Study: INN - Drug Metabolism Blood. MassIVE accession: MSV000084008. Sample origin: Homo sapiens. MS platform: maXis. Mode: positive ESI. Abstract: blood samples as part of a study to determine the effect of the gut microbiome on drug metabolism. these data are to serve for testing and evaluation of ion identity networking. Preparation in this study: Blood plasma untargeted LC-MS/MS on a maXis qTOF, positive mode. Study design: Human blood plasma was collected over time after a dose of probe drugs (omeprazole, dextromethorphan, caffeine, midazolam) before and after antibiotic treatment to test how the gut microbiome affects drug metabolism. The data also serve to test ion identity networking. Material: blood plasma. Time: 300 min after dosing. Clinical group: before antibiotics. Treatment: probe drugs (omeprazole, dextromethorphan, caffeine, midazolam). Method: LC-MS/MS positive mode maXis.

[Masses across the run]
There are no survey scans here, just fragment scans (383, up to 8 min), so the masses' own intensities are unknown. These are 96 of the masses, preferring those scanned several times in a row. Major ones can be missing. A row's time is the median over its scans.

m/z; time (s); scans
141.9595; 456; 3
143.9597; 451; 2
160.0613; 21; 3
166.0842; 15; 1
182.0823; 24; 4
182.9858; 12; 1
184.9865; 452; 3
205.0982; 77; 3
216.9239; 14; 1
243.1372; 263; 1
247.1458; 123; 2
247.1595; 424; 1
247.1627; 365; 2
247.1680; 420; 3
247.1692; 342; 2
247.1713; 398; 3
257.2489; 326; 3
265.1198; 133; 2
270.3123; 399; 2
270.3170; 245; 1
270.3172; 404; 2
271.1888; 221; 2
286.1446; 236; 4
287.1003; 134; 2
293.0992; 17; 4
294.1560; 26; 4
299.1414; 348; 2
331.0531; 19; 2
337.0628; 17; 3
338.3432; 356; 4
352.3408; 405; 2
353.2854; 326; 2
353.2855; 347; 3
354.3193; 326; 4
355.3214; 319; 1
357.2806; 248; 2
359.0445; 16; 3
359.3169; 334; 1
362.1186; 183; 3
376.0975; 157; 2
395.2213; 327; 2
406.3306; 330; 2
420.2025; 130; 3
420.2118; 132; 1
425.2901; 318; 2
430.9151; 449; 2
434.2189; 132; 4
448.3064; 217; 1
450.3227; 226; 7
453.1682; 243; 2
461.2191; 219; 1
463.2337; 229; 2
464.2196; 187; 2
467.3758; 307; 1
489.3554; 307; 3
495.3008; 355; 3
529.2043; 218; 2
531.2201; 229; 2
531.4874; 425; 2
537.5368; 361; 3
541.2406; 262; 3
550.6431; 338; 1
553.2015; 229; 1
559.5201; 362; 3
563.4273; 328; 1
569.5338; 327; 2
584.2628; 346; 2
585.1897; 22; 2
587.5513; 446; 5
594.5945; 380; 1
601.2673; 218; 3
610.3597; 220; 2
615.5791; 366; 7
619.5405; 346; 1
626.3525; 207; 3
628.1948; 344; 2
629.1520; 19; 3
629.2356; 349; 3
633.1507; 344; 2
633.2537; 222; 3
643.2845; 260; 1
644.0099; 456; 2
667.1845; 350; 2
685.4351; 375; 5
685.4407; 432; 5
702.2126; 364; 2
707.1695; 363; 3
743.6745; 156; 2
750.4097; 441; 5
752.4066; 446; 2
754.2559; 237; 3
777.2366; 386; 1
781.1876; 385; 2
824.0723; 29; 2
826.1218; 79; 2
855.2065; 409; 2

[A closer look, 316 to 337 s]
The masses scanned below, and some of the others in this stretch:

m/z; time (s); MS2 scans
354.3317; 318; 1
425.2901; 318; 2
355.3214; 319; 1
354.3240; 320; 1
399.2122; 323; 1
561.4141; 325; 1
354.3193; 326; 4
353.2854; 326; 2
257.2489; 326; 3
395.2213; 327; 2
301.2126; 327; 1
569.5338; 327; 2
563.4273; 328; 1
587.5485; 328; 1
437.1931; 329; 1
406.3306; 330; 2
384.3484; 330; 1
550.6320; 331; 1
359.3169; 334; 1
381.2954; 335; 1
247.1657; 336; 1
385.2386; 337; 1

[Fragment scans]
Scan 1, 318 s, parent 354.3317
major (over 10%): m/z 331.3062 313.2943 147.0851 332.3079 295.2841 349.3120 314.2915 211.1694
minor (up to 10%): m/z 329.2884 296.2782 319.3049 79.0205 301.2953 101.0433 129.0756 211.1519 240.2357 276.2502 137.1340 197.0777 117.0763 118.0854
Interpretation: By mass alone: 137.1340 C10H17+, 118.0854 C5H12NO2+. No confident formula. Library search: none.

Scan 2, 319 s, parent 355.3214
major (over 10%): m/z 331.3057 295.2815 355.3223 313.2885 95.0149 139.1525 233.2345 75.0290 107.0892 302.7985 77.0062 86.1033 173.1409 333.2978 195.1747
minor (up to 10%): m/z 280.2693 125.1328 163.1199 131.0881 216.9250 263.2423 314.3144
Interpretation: By mass alone: 125.1328 C9H17+. No confident formula. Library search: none.

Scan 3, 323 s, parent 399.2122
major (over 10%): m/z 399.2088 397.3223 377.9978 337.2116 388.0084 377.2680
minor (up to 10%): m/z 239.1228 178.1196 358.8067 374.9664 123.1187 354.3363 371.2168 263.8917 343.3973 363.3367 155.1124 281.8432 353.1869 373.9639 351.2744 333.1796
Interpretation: Neutral losses: CO to 371.2168. By mass alone: 123.1187 C9H15+. No confident formula. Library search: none.

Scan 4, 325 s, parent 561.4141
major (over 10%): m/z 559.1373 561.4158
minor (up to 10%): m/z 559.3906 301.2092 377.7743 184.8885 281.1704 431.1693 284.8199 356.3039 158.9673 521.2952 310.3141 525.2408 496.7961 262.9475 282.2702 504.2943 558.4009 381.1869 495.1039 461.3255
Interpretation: Best ion formula, uncertain: C32H58NaO6+. A better scan would help confirm this.

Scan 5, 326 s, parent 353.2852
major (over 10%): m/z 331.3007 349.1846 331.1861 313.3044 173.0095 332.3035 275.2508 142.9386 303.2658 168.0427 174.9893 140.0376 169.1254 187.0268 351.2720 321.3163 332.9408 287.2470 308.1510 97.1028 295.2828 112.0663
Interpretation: By mass alone: 97.1028 C7H13+. No confident formula. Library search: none.

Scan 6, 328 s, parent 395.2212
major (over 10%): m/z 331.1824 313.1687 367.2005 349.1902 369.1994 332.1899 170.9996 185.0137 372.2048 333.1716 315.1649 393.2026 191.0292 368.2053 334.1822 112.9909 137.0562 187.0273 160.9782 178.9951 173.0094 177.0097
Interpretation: Formula candidates: C17H35N2O6S+ 0.08. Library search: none.

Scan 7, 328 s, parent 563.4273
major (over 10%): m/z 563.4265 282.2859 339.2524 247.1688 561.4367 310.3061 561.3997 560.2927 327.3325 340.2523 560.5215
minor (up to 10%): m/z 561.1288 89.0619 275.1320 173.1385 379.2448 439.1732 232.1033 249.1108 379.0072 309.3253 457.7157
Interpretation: Best ion formula, uncertain: C32H60NaO6+. A better scan would help confirm this.

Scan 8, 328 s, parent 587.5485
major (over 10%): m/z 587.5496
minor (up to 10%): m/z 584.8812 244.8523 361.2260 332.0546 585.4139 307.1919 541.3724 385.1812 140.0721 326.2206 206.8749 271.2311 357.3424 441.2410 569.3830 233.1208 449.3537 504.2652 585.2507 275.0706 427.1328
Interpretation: The ion is C36H72N2NaO2+. Another ion of the same compound would help confirm this.

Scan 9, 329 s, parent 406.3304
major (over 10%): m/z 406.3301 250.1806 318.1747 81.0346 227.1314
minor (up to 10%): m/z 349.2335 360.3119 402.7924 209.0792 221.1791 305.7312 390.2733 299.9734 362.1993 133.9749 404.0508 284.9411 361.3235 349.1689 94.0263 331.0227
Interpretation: Best ion formula, uncertain: C25H44NO3+. A better scan would help confirm this.

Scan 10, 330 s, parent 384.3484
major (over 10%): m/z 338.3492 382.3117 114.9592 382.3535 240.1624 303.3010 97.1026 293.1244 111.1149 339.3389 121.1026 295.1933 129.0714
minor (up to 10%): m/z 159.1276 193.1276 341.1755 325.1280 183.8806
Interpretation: Best ion formula, uncertain: C23H46NO3+. A better scan would help confirm this. Much of the strong signal is not assigned to this ion.

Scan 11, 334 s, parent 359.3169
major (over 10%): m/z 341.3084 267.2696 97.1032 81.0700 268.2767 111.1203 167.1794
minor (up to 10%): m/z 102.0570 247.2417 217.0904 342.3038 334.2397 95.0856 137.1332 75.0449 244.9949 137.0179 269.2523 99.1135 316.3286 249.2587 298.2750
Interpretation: A weak lead: MG 18:0, C21H42O4, [M+H]+.
Peak formulas, by exact mass:
341.3084 C21H41O3+ (loss of H2O)
267.2696 C18H35O+ (loss of C3H8O3)
249.2587 C18H33+
247.2417 C18H31+
167.1794 C12H23+
137.1332 C10H17+
95.0856 C7H11+
81.0700 C6H9+
75.0449 C3H7O2+

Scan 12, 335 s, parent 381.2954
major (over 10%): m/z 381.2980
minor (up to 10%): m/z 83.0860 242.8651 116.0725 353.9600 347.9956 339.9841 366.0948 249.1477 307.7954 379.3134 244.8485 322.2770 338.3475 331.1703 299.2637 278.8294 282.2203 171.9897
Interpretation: The ion is C21H42NaO4+. Another ion of the same compound would help confirm this.

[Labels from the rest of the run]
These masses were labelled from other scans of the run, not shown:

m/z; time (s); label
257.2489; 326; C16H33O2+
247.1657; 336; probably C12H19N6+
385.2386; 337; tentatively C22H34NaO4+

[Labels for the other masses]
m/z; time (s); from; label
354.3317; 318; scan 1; unknown
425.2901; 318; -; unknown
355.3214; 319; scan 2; unknown
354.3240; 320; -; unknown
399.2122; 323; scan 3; unknown
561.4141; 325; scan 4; tentatively C32H58NaO6+
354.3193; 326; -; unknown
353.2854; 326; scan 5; unknown
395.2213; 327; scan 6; unknown
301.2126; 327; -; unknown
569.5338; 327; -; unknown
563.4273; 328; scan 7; tentatively C32H60NaO6+
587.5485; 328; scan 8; probably C36H72N2NaO2+
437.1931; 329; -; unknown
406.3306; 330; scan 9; tentatively C25H44NO3+
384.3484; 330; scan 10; tentatively C23H46NO3+ (the spectrum may be mixed)
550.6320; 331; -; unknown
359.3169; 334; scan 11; tentatively MG 18:0, C21H42O4 [M+H]+
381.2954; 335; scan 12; probably C21H42NaO4+